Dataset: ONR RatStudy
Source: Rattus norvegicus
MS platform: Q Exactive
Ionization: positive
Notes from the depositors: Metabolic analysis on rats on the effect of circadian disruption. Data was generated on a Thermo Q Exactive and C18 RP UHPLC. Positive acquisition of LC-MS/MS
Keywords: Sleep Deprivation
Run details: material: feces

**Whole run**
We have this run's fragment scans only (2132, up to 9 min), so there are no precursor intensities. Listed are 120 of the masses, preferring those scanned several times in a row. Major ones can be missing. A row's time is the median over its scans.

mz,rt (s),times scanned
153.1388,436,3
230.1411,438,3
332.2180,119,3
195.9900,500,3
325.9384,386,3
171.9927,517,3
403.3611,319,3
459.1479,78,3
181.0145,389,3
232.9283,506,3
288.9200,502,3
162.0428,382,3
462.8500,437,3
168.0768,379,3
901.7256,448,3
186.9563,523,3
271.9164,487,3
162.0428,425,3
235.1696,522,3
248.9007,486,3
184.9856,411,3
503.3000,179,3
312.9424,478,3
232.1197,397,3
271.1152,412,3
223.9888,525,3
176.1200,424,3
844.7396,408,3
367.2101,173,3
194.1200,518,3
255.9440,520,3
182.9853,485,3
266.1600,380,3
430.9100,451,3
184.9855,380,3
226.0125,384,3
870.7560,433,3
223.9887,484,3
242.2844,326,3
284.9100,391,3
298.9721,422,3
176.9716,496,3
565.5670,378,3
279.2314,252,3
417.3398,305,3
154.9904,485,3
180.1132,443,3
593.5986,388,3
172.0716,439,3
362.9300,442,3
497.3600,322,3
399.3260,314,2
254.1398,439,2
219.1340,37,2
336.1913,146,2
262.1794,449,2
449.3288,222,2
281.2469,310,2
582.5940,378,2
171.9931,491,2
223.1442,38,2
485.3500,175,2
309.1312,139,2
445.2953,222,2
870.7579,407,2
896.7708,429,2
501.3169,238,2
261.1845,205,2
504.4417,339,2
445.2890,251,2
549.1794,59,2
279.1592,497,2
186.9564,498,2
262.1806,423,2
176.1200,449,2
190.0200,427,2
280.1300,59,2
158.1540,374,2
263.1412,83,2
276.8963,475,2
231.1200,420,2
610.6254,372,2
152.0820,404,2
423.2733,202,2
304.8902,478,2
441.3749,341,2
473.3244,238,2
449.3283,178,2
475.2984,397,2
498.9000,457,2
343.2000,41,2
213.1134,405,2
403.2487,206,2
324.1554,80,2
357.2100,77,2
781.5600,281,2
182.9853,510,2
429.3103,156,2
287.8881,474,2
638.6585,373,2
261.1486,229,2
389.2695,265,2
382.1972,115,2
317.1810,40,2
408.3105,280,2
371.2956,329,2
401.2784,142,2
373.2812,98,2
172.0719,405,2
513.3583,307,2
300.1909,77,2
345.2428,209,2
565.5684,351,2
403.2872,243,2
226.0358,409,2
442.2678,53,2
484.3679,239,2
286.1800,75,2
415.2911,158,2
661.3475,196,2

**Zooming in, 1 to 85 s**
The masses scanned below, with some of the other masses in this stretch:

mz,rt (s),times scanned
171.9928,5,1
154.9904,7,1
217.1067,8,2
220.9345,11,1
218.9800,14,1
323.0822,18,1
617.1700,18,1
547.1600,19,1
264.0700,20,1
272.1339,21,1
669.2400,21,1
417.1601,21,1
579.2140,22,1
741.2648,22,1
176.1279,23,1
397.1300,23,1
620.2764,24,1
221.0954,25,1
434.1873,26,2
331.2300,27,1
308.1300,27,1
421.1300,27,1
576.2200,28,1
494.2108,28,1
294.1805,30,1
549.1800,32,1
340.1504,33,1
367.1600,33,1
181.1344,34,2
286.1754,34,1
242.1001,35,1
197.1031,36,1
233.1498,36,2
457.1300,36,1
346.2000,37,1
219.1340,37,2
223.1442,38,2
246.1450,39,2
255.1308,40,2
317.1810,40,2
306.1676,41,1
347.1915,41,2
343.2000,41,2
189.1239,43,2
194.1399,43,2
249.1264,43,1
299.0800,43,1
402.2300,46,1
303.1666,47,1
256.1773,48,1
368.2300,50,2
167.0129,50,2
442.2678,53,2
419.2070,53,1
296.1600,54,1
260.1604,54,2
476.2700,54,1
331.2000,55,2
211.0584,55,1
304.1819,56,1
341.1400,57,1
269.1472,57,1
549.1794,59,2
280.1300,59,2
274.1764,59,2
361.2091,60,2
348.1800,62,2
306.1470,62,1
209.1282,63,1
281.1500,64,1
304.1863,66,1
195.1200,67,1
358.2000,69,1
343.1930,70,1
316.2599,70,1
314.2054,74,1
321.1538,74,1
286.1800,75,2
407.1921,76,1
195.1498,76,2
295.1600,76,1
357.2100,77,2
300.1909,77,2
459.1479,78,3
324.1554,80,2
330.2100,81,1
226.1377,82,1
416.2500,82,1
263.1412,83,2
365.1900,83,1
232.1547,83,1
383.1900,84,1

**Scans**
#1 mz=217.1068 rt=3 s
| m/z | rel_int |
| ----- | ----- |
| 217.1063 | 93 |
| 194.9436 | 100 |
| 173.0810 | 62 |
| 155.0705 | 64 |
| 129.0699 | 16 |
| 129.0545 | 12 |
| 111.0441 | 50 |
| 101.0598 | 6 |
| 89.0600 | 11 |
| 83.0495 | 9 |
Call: The ion is C10H17O5+. This scan alone may not settle the call. (p = 0.97).
Fragment ions: m/z 83.0495 C5H7O+ loss of C5H10O4; m/z 89.0600 C4H9O2+ loss of C6H8O3; m/z 101.0598 C5H9O2+ loss of C5H8O3; m/z 111.0441 C6H7O2+ loss of C4H10O3; m/z 129.0545 C6H9O3+ loss of C4H8O2; m/z 155.0705 C8H11O3+ loss of C2H6O2; m/z 173.0810 C8H13O4+ loss of C2H4O; m/z 217.1063 C10H17O5+ (precursor)

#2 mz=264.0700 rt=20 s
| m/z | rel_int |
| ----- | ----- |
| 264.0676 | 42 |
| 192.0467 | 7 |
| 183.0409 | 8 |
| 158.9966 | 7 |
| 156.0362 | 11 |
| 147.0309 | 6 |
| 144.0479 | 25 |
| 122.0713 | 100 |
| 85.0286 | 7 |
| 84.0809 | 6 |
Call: Fragments with one fitting formula: 85.0286 C4H5O2+, 84.0809 C5H10N+.

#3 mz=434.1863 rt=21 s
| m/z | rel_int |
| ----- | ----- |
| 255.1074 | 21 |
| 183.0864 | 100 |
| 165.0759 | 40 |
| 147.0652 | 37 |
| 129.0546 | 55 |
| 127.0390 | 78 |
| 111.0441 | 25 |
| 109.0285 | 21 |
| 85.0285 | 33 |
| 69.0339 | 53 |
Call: Ion C15H32NO13+, likely [M+NH4]+ of C15H28O13; structure open. (p = 0.98).
Fragment ions: m/z 69.0339 C4H5O+; m/z 85.0285 C4H5O2+; m/z 109.0285 C6H5O2+; m/z 111.0441 C6H7O2+; m/z 127.0390 C6H7O3+; m/z 129.0546 C6H9O3+; m/z 147.0652 C6H11O4+; m/z 165.0759 C6H13O5+; m/z 183.0864 C6H15O6+; m/z 255.1074 C9H19O8+ loss of C6H13NO5

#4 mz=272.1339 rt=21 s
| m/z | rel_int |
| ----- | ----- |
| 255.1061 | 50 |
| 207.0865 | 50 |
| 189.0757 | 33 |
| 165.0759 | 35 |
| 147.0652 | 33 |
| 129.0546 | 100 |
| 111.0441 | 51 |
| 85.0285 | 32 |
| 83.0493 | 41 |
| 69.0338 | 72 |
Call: The ion is C9H22NO8+. (p = 1.00).
Fragment ions: m/z 69.0338 C4H5O+; m/z 83.0493 C5H7O+; m/z 85.0285 C4H5O2+; m/z 111.0441 C6H7O2+; m/z 129.0546 C6H9O3+; m/z 147.0652 C6H11O4+; m/z 165.0759 C6H13O5+ loss of C3H9NO3; m/z 189.0757 C8H13O5+; m/z 207.0865 C8H15O6+; m/z 255.1061 C9H19O8+ loss of NH3

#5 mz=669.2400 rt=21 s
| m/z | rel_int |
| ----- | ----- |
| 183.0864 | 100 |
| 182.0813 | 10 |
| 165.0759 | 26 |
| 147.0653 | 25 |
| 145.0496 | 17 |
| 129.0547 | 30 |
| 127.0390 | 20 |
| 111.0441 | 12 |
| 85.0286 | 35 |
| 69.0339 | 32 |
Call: Fragments with one fitting formula: 85.0286 C4H5O2+, 69.0339 C4H5O+.

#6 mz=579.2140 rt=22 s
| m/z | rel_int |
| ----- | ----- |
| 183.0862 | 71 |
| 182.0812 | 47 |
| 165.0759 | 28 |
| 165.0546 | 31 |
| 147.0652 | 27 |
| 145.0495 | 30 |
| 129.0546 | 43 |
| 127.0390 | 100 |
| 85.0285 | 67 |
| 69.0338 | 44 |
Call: Ion C21H39O18+, likely [M+H]+ of C21H38O18; structure open. (p = 0.94).
Fragment ions: m/z 69.0338 C4H5O+; m/z 85.0285 C4H5O2+; m/z 127.0390 C6H7O3+; m/z 129.0546 C6H9O3+; m/z 145.0495 C6H9O4+; m/z 147.0652 C6H11O4+; m/z 165.0546 C9H9O3+; m/z 165.0759 C6H13O5+; m/z 183.0862 C6H15O6+

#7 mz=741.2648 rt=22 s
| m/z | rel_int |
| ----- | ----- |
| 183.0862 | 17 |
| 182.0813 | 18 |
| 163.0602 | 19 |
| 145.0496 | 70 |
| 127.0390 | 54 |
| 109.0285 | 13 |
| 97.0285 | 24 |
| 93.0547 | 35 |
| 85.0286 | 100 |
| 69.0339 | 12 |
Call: Ion C28H45N4O19+; neutral C28H44N4O19, RDBE 9; structure open.
Fragment ions: m/z 69.0339 C4H5O+; m/z 85.0286 C4H5O2+; m/z 93.0547 C3H9O3+; m/z 97.0285 C5H5O2+; m/z 109.0285 C6H5O2+; m/z 127.0390 C6H7O3+; m/z 145.0496 C6H9O4+; m/z 163.0602 C6H11O5+; m/z 182.0813 C9H12NO3+; m/z 183.0862 C6H15O6+

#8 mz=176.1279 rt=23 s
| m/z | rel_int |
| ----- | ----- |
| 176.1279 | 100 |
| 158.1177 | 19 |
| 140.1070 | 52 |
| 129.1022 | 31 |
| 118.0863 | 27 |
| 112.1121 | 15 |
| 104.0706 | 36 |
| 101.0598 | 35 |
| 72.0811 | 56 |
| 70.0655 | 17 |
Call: Ion C8H18NO3+, likely [M+H]+ of C8H17NO3; structure open. (p = 0.97).
Fragment ions: m/z 70.0655 C4H8N+ loss of C4H10O3; m/z 72.0811 C4H10N+ loss of C4H8O3; m/z 101.0598 C5H9O2+ loss of C3H9NO; m/z 104.0706 C4H10NO2+ loss of C4H8O; m/z 112.1121 C7H14N+ loss of CH2O2 + H2O; m/z 118.0863 C5H12NO2+ loss of C3H6O; m/z 140.1070 C8H14NO+ loss of 2 H2O; m/z 158.1177 C8H16NO2+ loss of H2O; m/z 176.1279 C8H18NO3+ (precursor)
Chance of each structure for C8H17NO3 [M+H]+: 33% 5-(2-hydroxypropylamino)pentanoic acid, CC(O)CNCCCCC(=O)O; 6% 5-(1-hydroxypropan-2-ylamino)pentanoic acid, CC(CO)NCCCCC(=O)O; 61% not listed

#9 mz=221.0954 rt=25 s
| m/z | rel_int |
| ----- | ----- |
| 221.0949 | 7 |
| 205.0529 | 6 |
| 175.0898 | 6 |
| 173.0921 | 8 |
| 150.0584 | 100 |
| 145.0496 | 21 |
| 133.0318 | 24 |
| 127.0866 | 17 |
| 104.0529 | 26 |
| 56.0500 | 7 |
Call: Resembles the [M+H]+ spectrum of Glycyl-dl-methionine (CSCCC(NC(=O)CN)C(=O)O, m/z 207.0798); the precursor differs by +CH2. Likely C8H16N2O3S, observed as [M+H]+. Likely change: one more CH2 (methylated form or homolog). The link is tentative.
Fragment ions: m/z 56.0500 C3H6N+ loss of C5H11NO3S; m/z 104.0529 C4H10NS+ loss of C4H7NO3; m/z 127.0866 C6H11N2O+ loss of C2H6O2S; m/z 133.0318 C5H9O2S+ loss of C3H8N2O; m/z 150.0584 C5H12NO2S+ loss of C3H5NO; m/z 173.0921 C7H13N2O3+ loss of CH4S; m/z 175.0898 C7H15N2OS+ loss of CH2O2; m/z 221.0949 C8H17N2O3S+ (precursor)

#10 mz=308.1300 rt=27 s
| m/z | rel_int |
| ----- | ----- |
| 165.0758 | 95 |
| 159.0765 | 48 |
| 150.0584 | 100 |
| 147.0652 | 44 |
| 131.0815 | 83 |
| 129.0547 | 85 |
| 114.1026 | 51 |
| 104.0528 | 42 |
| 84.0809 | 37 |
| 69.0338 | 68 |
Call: Fragments with one fitting formula: 84.0809 C5H10N+, 69.0338 C4H5O+. Possible markers: 84.0809 (lysine or pipecolate immonium).

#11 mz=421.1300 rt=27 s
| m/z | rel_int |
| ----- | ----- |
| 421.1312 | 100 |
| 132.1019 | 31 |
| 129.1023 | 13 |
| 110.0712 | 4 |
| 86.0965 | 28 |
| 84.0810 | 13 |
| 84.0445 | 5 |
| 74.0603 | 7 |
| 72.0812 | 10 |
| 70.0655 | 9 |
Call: Formula candidates: C25H17N4O3+ 0.10. Fragments with one fitting formula: 110.0712 C5H8N3+, 86.0965 C5H12N+, 84.0810 C5H10N+, 84.0445 C4H6NO+, 74.0603 C3H8NO+, 72.0812 C4H10N+, 70.0655 C4H8N+. Possible markers: 86.0965 (leucine or isoleucine immonium), 84.0810 (lysine or pipecolate immonium), 84.0445 (glutamate or glutamine fragment).

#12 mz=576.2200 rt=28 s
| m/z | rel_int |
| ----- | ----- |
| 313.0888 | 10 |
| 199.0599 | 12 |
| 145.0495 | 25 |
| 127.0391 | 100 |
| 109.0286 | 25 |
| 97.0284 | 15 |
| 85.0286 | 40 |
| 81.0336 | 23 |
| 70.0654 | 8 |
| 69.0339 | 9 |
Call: Formula candidates: C30H35NNaO9+ 0.11. Fragments with one fitting formula: 85.0286 C4H5O2+, 70.0654 C4H8N+, 69.0339 C4H5O+.

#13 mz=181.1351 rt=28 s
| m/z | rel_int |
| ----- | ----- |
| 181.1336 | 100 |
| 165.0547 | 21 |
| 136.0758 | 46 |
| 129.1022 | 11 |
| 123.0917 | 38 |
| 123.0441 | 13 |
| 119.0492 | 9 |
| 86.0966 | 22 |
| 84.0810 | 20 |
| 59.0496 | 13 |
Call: Fragments with one fitting formula: 123.0917 C7H11N2+, 86.0966 C5H12N+, 84.0810 C5H10N+, 59.0496 C3H7O+. Possible markers: 86.0966 (leucine or isoleucine immonium), 84.0810 (lysine or pipecolate immonium).

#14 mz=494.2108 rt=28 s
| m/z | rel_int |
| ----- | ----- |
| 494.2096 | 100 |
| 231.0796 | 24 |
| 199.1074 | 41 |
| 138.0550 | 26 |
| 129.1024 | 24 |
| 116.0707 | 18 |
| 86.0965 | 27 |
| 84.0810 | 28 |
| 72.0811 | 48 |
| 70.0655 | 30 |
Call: Fragments with one fitting formula: 116.0707 C5H10NO2+, 86.0965 C5H12N+, 84.0810 C5H10N+, 72.0811 C4H10N+, 70.0655 C4H8N+. Possible markers: 86.0965 (leucine or isoleucine immonium), 84.0810 (lysine or pipecolate immonium), 70.0655 (proline immonium).

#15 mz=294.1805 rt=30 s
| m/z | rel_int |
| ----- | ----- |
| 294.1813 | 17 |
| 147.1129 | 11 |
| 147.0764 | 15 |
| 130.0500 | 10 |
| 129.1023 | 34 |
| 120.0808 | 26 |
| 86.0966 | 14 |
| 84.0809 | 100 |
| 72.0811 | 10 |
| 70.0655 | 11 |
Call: The ion is C15H24N3O3+. (p = 1.00). Likely class: Carboxylic acids and derivatives.
Fragment ions: m/z 70.0655 C4H8N+; m/z 72.0811 C4H10N+; m/z 84.0809 C5H10N+; m/z 86.0966 C5H12N+; m/z 120.0808 C8H10N+ loss of C7H14N2O3; m/z 129.1023 C6H13N2O+ loss of C9H11NO2; m/z 130.0500 C5H8NO3+ loss of C10H16N2; m/z 147.0764 C5H11N2O3+ loss of C10H13N; m/z 147.1129 C6H15N2O2+ loss of C9H9NO; m/z 294.1813 C15H24N3O3+ (precursor)

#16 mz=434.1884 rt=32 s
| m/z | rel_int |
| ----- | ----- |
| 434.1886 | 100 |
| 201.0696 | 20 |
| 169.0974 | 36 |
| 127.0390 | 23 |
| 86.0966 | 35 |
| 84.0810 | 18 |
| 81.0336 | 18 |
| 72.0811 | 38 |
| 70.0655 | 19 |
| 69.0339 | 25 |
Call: Ion C17H32N5O4S2+, likely [M+H]+ of C17H31N5O4S2; structure open. This scan alone may not settle the call. (p = 0.76).
Fragment ions: m/z 69.0339 C4H5O+; m/z 70.0655 C4H8N+; m/z 72.0811 C4H10N+; m/z 81.0336 C5H5O+; m/z 84.0810 C5H10N+; m/z 86.0966 C5H12N+; m/z 127.0390 C6H7O3+; m/z 169.0974 C8H13N2O2+; m/z 434.1886 C17H32N5O4S2+ (precursor)

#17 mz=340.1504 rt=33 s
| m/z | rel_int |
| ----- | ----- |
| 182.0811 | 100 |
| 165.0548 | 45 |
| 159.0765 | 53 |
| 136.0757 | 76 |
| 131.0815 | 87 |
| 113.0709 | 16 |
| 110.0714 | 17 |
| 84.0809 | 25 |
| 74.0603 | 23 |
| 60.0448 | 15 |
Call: Ion C15H22N3O6+, likely [M+H]+ of C15H21N3O6; structure open. (p = 0.98).
Fragment ions: m/z 60.0448 C2H6NO+; m/z 74.0603 C3H8NO+; m/z 84.0809 C5H10N+; m/z 110.0714 C5H8N3+; m/z 113.0709 C5H9N2O+; m/z 131.0815 C5H11N2O2+; m/z 136.0757 C8H10NO+; m/z 159.0765 C6H11N2O3+ loss of C9H11NO3; m/z 165.0548 C9H9O3+ loss of C6H13N3O3; m/z 182.0811 C9H12NO3+ loss of C6H10N2O3
Chance of each structure for C15H21N3O6 [M+H]+: 15% Ser-Ala-Tyr, CC(NC(=O)C(N)CO)C(=O)NC(Cc1ccc(O)cc1)C(=O)O; 85% not listed

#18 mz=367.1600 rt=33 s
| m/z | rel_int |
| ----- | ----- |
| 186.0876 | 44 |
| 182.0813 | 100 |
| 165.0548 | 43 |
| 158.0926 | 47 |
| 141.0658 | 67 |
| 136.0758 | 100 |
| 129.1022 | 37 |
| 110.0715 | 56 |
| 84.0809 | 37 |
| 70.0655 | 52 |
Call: Ion C16H23N4O6+, likely [M+H]+ of C16H22N4O6; structure open. (p = 0.90).
Fragment ions: m/z 70.0655 C4H8N+; m/z 84.0809 C5H10N+; m/z 110.0715 C5H8N3+; m/z 129.1022 C6H13N2O+; m/z 136.0758 C8H10NO+; m/z 141.0658 C6H9N2O2+; m/z 158.0926 C6H12N3O2+; m/z 165.0548 C9H9O3+; m/z 182.0813 C9H12NO3+ loss of C7H11N3O3; m/z 186.0876 C7H12N3O3+ loss of C9H11NO3

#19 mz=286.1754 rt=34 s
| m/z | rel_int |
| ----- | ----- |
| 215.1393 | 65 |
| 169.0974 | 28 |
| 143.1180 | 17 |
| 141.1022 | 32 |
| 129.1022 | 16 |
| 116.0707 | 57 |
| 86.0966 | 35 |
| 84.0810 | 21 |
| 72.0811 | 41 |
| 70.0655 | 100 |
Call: Ion C13H24N3O4+, likely [M+H]+ of C13H23N3O4; structure open. (p = 0.98). Likely class: Carboxylic acids and derivatives.
Fragment ions: m/z 70.0655 C4H8N+; m/z 72.0811 C4H10N+; m/z 84.0810 C5H10N+; m/z 86.0966 C5H12N+; m/z 116.0707 C5H10NO2+ loss of C8H14N2O2; m/z 129.1022 C6H13N2O+ loss of C7H11NO3; m/z 141.1022 C7H13N2O+ loss of C6H11NO3; m/z 143.1180 C7H15N2O+ loss of C6H9NO3; m/z 169.0974 C8H13N2O2+ loss of C5H11NO2; m/z 215.1393 C10H19N2O3+ loss of C3H5NO

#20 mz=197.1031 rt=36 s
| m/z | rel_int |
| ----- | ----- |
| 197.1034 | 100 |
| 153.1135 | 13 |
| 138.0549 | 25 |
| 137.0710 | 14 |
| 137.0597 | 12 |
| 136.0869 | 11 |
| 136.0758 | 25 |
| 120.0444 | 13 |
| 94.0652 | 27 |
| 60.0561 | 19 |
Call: Ion C8H13N4O2+, likely [M+H]+ of C8H12N4O2; structure open. (p = 0.90).
Fragment ions: m/z 94.0652 C6H8N+ loss of C2H5N3O2; m/z 120.0444 C7H6NO+ loss of CH7N3O; m/z 136.0869 C7H10N3+ loss of CH3NO2; m/z 137.0710 C7H9N2O+ loss of CH4N2O; m/z 138.0549 C7H8NO2+ loss of CH5N3; m/z 153.1135 C7H13N4+ loss of CO2; m/z 197.1034 C8H13N4O2+ (precursor)

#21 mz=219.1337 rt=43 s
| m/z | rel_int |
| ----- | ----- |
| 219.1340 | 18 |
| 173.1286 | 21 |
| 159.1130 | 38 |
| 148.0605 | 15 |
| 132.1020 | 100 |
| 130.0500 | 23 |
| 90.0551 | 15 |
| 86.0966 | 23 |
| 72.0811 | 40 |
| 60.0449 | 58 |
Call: The ion is C9H19N2O4+. (p = 1.00). Likely class: Carboxylic acids and derivatives.
Fragment ions: m/z 60.0449 C2H6NO+ loss of C7H13NO3; m/z 72.0811 C4H10N+ loss of C5H9NO4; m/z 86.0966 C5H12N+ loss of C4H7NO4; m/z 90.0551 C3H8NO2+ loss of C6H11NO2; m/z 130.0500 C5H8NO3+ loss of C4H11NO; m/z 132.1020 C6H14NO2+ loss of C3H5NO2; m/z 148.0605 C5H10NO4+ loss of C4H9N; m/z 159.1130 C7H15N2O2+ loss of C2H4O2; m/z 173.1286 C8H17N2O2+ loss of CH2O2; m/z 219.1340 C9H19N2O4+ (precursor)

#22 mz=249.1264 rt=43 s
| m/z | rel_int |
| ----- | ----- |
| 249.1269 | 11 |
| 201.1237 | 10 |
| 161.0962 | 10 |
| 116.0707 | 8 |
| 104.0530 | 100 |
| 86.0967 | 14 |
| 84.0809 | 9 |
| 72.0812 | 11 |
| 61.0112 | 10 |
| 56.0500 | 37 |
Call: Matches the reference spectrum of met-val. Formula C10H20N2O3S, ion [M+H]+, structure CSCCC(N)C(=O)NC(C(=O)O)C(C)C. Compound class: Organic acids and derivatives > Carboxylic acids and derivatives.
Fragment ions: m/z 56.0500 C3H6N+ loss of C7H15NO3S; m/z 61.0112 C2H5S+ loss of C8H16N2O3; m/z 72.0812 C4H10N+ valine immonium; m/z 84.0809 C5H10N+ loss of C5H11NO3S; m/z 86.0967 C5H12N+ loss of C5H9NO3S; m/z 104.0530 C4H10NS+ (piece *C(N)CCSC); m/z 116.0707 C5H10NO2+ (piece *NC(C(=O)O)C(C)C); m/z 201.1237 C9H17N2O3+ loss of CH4S; m/z 249.1269 C10H21N2O3S+ (precursor)

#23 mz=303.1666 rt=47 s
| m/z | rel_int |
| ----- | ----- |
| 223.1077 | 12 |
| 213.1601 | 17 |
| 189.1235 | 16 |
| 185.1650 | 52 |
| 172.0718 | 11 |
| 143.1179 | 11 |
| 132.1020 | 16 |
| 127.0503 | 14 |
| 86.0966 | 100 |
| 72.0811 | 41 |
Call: Ion C12H23N4O5+, likely [M+H]+ of C12H22N4O5; structure open. (p = 0.99).
Fragment ions: m/z 72.0811 C4H10N+; m/z 86.0966 C5H12N+; m/z 127.0503 C5H7N2O2+ loss of C7H16N2O3; m/z 132.1020 C6H14NO2+ loss of C6H9N3O3; m/z 143.1179 C7H15N2O+ loss of C5H8N2O4; m/z 172.0718 C6H10N3O3+ loss of C6H13NO2; m/z 185.1650 C10H21N2O+ loss of C2H2N2O4; m/z 189.1235 C8H17N2O3+ loss of C4H6N2O2; m/z 213.1601 C11H21N2O2+ loss of CH2N2O3; m/z 223.1077 C11H15N2O3+
Chance of each structure for C12H22N4O5 [M+H]+: 11% Asn-Gly-Ile, CCC(C)C(NC(=O)CNC(=O)C(N)CC(N)=O)C(=O)O; 6% Asn-Gly-Leu, CC(C)CC(NC(=O)CNC(=O)C(N)CC(N)=O)C(=O)O; 83% not listed

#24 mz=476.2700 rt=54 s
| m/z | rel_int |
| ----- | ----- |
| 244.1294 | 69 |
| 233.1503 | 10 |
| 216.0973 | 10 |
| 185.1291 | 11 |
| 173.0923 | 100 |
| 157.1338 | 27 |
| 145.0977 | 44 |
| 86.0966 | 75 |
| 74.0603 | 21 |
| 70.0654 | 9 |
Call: Ion C20H38N5O8+, likely [M+H]+ of C20H37N5O8; structure open. (p = 0.94).
Fragment ions: m/z 70.0654 C4H8N+; m/z 74.0603 C3H8NO+; m/z 86.0966 C5H12N+; m/z 145.0977 C6H13N2O2+; m/z 157.1338 C8H17N2O+; m/z 173.0923 C7H13N2O3+; m/z 185.1291 C9H17N2O2+; m/z 216.0973 C8H14N3O4+; m/z 233.1503 C10H21N2O4+; m/z 244.1294 C10H18N3O4+

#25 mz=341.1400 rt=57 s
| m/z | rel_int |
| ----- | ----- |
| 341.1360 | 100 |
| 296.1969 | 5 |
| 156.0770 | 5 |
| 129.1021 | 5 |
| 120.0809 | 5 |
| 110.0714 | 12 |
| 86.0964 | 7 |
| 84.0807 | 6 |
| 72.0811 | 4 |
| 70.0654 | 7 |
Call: Fragments with one fitting formula: 120.0809 C8H10N+, 86.0964 C5H12N+, 84.0807 C5H10N+, 72.0811 C4H10N+, 70.0654 C4H8N+. Possible markers: 120.0809 (phenylalanine immonium), 86.0964 (leucine or isoleucine immonium), 84.0807 (lysine or pipecolate immonium).

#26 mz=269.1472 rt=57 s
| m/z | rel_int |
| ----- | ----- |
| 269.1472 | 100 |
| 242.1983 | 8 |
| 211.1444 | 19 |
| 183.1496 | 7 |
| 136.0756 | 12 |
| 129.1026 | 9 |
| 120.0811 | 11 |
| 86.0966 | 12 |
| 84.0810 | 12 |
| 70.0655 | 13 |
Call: Ion C11H22N2NaO4+, likely [M+Na]+ of C11H22N2O4; structure open. (p = 0.93). Likely class: Carboxylic acids and derivatives. Another ion of the same compound would help confirm this.
Fragment ions: m/z 70.0655 C4H8N+ loss of C7H14NNaO4; m/z 84.0810 C5H10N+ loss of C6H12NNaO4; m/z 86.0966 C5H12N+ loss of C6H10NNaO4; m/z 120.0811 C8H10N+; m/z 129.1026 C6H13N2O+ loss of C5H9NaO3; m/z 136.0756 C8H10NO+; m/z 183.1496 C10H19N2O+ loss of CH3NaO3; m/z 211.1444 C11H19N2O2+; m/z 269.1472 C11H22N2NaO4+ (precursor)

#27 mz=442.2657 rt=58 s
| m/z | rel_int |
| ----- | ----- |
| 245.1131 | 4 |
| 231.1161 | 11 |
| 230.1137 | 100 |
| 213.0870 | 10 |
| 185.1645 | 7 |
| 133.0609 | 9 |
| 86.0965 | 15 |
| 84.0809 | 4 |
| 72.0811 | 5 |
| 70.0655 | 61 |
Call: Ion C20H36N5O6+, likely [M+H]+ of C20H35N5O6; structure open. (p = 0.99).
Fragment ions: m/z 70.0655 C4H8N+; m/z 72.0811 C4H10N+; m/z 86.0965 C5H12N+; m/z 133.0609 C4H9N2O3+; m/z 185.1645 C10H21N2O+; m/z 213.0870 C9H13N2O4+; m/z 230.1137 C9H16N3O4+; m/z 245.1131 C10H17N2O5+ loss of C10H19N3O
Chance of each structure for C20H35N5O6 [M+H]+: 7% CC(C)CC(N)C(=O)NC(C(=O)N1CCCC1C(=O)NC(CC(N)=O)C(=O)O)C(C)C (in silico); 4% CCC(C)C(N)C(=O)NC(C(=O)N1CCCC1C(=O)NC(CC(N)=O)C(=O)O)C(C)C (in silico); 89% not listed

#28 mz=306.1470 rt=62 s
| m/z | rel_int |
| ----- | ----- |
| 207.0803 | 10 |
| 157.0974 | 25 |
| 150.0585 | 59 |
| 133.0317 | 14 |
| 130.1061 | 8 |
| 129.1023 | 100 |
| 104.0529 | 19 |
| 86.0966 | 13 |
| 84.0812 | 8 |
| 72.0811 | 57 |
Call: Ion C12H24N3O4S+, likely [M+H]+ of C12H23N3O4S; structure open. (p = 0.99). Likely class: Carboxylic acids and derivatives.
Fragment ions: m/z 72.0811 C4H10N+; m/z 84.0812 C5H10N+; m/z 86.0966 C5H12N+; m/z 104.0529 C4H10NS+; m/z 129.1023 C6H13N2O+ loss of C6H11NO3S; m/z 133.0317 C5H9O2S+ loss of C7H15N3O2; m/z 150.0585 C5H12NO2S+ loss of C7H12N2O2; m/z 157.0974 C7H13N2O2+ loss of C5H11NO2S; m/z 207.0803 C7H15N2O3S+ loss of C5H9NO
Chance of each structure for C12H23N3O4S [M+H]+: 23% Val-Gly-Met, CSCCC(NC(=O)CNC(=O)C(N)C(C)C)C(=O)O; 10% Gly-Val-Met, CSCCC(NC(=O)C(NC(=O)CN)C(C)C)C(=O)O; 67% not listed

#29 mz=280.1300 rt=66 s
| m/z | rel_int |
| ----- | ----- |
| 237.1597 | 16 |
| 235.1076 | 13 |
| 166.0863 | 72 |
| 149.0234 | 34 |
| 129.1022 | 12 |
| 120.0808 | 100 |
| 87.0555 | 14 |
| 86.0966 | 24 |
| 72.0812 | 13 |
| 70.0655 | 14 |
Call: Ion C13H18N3O4+, likely [M+H]+ of C13H17N3O4; structure open. (p = 0.96). Likely class: Carboxylic acids and derivatives.
Fragment ions: m/z 70.0655 C4H8N+; m/z 72.0812 C4H10N+; m/z 86.0966 C5H12N+ loss of C8H6N2O4; m/z 87.0555 C3H7N2O+ loss of C10H11NO3; m/z 120.0808 C8H10N+ loss of C5H8N2O4; m/z 129.1022 C6H13N2O+ loss of C7H5NO3; m/z 149.0234 C8H5O3+ loss of C5H13N3O; m/z 166.0863 C9H12NO2+ loss of C4H6N2O2; m/z 235.1076 C12H15N2O3+ loss of CH3NO
Chance of each structure for C13H17N3O4 [M+H]+: 24% Gly-Gly-Phe, NCC(=O)NCC(=O)NC(Cc1ccccc1)C(=O)O; 76% not listed

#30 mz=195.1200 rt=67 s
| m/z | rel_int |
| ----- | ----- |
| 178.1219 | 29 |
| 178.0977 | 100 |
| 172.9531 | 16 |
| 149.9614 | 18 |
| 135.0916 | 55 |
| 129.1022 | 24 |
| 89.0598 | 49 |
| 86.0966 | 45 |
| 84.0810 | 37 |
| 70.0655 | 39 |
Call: Fragments with one fitting formula: 86.0966 C5H12N+, 84.0810 C5H10N+, 70.0655 C4H8N+. Possible markers: 86.0966 (leucine or isoleucine immonium), 84.0810 (lysine or pipecolate immonium), 70.0655 (proline immonium).

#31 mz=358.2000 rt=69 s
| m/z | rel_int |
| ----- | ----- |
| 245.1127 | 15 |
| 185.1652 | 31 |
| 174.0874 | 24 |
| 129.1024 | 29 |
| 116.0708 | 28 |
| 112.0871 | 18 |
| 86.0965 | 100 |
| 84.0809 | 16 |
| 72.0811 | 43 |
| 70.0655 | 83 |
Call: Ion C16H28N3O6+, likely [M+H]+ of C16H27N3O6; structure open. (p = 0.92).
Fragment ions: m/z 70.0655 C4H8N+; m/z 72.0811 C4H10N+; m/z 84.0809 C5H10N+; m/z 86.0965 C5H12N+; m/z 112.0871 C5H10N3+; m/z 116.0708 C5H10NO2+; m/z 129.1024 C6H13N2O+; m/z 174.0874 C6H12N3O3+ loss of C10H16O3; m/z 185.1652 C10H21N2O+ loss of C6H7NO5; m/z 245.1127 C10H17N2O5+ loss of C6H11NO

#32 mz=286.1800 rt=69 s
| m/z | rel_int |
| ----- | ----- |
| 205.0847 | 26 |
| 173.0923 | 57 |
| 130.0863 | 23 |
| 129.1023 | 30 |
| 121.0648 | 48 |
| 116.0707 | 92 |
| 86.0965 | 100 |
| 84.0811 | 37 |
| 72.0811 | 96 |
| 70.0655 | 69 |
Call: Tentative composition C18H24NO2+. Another ion of the same compound would help confirm this. (p = 0.50).
Fragment ions: m/z 70.0655 C4H8N+; m/z 72.0811 C4H10N+; m/z 84.0811 C5H10N+; m/z 86.0965 C5H12N+; m/z 116.0707 C5H10NO2+ loss of C13H14; m/z 121.0648 C8H9O+ loss of C10H15NO; m/z 130.0863 C6H12NO2+ loss of C12H12

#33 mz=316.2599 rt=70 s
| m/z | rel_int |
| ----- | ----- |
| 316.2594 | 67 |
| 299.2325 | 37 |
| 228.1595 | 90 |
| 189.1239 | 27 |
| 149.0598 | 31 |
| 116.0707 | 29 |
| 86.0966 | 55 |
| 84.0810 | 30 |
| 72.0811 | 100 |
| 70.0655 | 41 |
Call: Tentative composition C16H34N3O3+. (p = 0.55).
Fragment ions: m/z 70.0655 C4H8N+; m/z 72.0811 C4H10N+; m/z 84.0810 C5H10N+; m/z 86.0966 C5H12N+; m/z 116.0707 C5H10NO2+; m/z 149.0598 C9H9O2+; m/z 189.1239 C8H17N2O3+ loss of C8H17N; m/z 228.1595 C12H22NO3+ loss of C4H12N2; m/z 299.2325 C16H31N2O3+ loss of NH3; m/z 316.2594 C16H34N3O3+ (precursor)
Chance of each structure for C16H33N3O3 [M+H]+: 11% NCCCCNCCCNC(=O)CCCCCCCC(=O)O (in silico); 89% not listed

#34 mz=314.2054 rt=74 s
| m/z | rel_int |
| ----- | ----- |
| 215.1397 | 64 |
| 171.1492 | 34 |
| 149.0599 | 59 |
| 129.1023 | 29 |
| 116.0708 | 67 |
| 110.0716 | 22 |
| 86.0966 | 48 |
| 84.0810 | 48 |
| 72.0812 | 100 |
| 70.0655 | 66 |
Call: Ion C15H28N3O4+, likely [M+H]+ of C15H27N3O4; structure open. (p = 0.96).
Fragment ions: m/z 70.0655 C4H8N+; m/z 72.0812 C4H10N+; m/z 84.0810 C5H10N+; m/z 86.0966 C5H12N+; m/z 110.0716 C5H8N3+; m/z 116.0708 C5H10NO2+ loss of C10H18N2O2; m/z 129.1023 C6H13N2O+ loss of C9H15NO3; m/z 149.0599 C9H9O2+; m/z 171.1492 C9H19N2O+ loss of C6H9NO3; m/z 215.1397 C10H19N2O3+ loss of C5H9NO
Chance of each structure for C15H27N3O4 [M+H]+: 26% Val-Val-Pro, CC(C)C(N)C(=O)NC(C(=O)N1CCCC1C(=O)O)C(C)C; 9% Pro-Val-Val, CC(C)C(NC(=O)C(NC(=O)C1CCCN1)C(C)C)C(=O)O; 65% not listed

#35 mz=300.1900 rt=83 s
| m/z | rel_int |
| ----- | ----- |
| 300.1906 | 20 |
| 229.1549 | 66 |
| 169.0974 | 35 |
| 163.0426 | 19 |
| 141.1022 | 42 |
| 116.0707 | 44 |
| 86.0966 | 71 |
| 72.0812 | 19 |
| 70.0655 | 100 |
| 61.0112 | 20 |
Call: Ion C14H26N3O4+, likely [M+H]+ of C14H25N3O4; structure open. (p = 0.95). Likely class: Carboxylic acids and derivatives.
Fragment ions: m/z 70.0655 C4H8N+; m/z 72.0812 C4H10N+; m/z 86.0966 C5H12N+; m/z 116.0707 C5H10NO2+ loss of C9H16N2O2; m/z 141.1022 C7H13N2O+ loss of C7H13NO3; m/z 169.0974 C8H13N2O2+ loss of C6H13NO2; m/z 229.1549 C11H21N2O3+ loss of C3H5NO; m/z 300.1906 C14H26N3O4+ (precursor)
Chance of each structure for C14H25N3O4 [M+H]+: 17% Ala-Ile-Pro, CCC(C)C(NC(=O)C(C)N)C(=O)N1CCCC1C(=O)O; 7% Ile-Ala-Pro, CCC(C)C(N)C(=O)NC(C)C(=O)N1CCCC1C(=O)O; 6% Leu-Ala-Pro, CC(C)CC(N)C(=O)NC(C)C(=O)N1CCCC1C(=O)O; 70% not listed

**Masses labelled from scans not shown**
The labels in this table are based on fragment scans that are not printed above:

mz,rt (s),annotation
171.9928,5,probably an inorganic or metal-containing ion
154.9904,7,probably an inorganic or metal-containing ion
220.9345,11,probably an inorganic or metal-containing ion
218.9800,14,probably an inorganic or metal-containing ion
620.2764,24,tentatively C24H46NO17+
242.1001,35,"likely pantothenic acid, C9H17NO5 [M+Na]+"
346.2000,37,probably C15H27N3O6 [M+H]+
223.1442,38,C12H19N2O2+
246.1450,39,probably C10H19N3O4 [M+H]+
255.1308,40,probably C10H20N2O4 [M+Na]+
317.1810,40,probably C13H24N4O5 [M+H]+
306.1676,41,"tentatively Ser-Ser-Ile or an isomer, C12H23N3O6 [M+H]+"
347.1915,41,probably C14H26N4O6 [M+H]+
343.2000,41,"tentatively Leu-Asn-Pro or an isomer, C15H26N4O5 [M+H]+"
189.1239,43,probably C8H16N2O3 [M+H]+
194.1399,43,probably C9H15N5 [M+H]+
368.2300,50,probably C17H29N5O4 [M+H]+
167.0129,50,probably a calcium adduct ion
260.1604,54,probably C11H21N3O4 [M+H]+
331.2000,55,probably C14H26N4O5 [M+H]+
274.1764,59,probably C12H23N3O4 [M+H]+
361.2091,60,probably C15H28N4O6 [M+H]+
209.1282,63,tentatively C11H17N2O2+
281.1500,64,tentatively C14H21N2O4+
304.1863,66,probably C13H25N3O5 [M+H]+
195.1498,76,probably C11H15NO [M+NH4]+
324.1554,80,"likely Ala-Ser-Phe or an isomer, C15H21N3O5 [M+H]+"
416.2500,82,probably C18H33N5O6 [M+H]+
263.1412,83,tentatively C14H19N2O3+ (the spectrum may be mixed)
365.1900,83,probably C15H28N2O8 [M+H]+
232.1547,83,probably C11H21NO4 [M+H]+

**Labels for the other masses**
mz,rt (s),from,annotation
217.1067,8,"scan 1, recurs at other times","probably C10H17O5+ (perhaps background, or a peak's tail)"
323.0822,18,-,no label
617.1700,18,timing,probably [M+K]+ of the molecule that gives 579.2140 (C21H38O18)
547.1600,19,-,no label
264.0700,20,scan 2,no label
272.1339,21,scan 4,C9H22NO8+
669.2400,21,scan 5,no label
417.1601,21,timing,probably [M+H]+ of the molecule that gives 434.1873 (C15H28O13)
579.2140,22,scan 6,probably C21H38O18 [M+H]+
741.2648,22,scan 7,C28H45N4O19+
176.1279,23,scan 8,probably C8H17NO3 [M+H]+
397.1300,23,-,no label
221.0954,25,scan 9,probably C8H16N2O3S [M+H]+
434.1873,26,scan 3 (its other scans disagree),probably C15H28O13 [M+NH4]+
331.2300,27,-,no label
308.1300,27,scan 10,no label
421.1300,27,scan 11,no label
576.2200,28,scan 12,no label
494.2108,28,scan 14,no label
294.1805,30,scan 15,C15H24N3O3+
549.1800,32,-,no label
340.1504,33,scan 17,probably C15H21N3O6 [M+H]+
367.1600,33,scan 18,probably C16H22N4O6 [M+H]+
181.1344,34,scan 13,no label
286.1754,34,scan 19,probably C13H23N3O4 [M+H]+
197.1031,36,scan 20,probably C8H12N4O2 [M+H]+
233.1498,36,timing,probably [M+H]+ of the molecule that gives 255.1308 (C10H20N2O4)
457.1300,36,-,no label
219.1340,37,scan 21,C9H19N2O4+
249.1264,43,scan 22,"putatively met-val, C10H20N2O3S [M+H]+"
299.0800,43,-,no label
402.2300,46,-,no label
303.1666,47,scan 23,probably C12H22N4O5 [M+H]+
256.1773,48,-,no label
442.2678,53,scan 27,probably C20H35N5O6 [M+H]+
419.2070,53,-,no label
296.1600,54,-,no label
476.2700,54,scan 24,probably C20H37N5O8 [M+H]+
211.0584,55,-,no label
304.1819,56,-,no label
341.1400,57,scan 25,no label
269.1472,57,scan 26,probably C11H22N2O4 [M+Na]+
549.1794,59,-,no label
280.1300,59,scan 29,probably C13H17N3O4 [M+H]+
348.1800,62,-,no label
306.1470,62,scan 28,probably C12H23N3O4S [M+H]+
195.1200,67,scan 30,no label
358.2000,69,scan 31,probably C16H27N3O6 [M+H]+
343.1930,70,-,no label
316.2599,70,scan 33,tentatively C16H34N3O3+
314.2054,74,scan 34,probably C15H27N3O4 [M+H]+
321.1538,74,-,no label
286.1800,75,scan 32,tentatively C18H24NO2+
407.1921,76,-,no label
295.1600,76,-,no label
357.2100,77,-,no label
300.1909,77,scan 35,probably C14H25N3O4 [M+H]+
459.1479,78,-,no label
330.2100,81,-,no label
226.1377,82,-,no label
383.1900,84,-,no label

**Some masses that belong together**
- At 22 s, 2 masses probably come from one molecule, C21H38O18: 579.2140 [M+H]+ and 617.1700 [M+K]+.
- At 26 s, 2 masses probably come from one molecule, C15H28O13: 434.1873 [M+NH4]+ and 417.1601 [M+H]+.
- At 40 s, 2 masses probably come from one molecule, C10H20N2O4: 255.1308 [M+Na]+ and 233.1498 [M+H]+.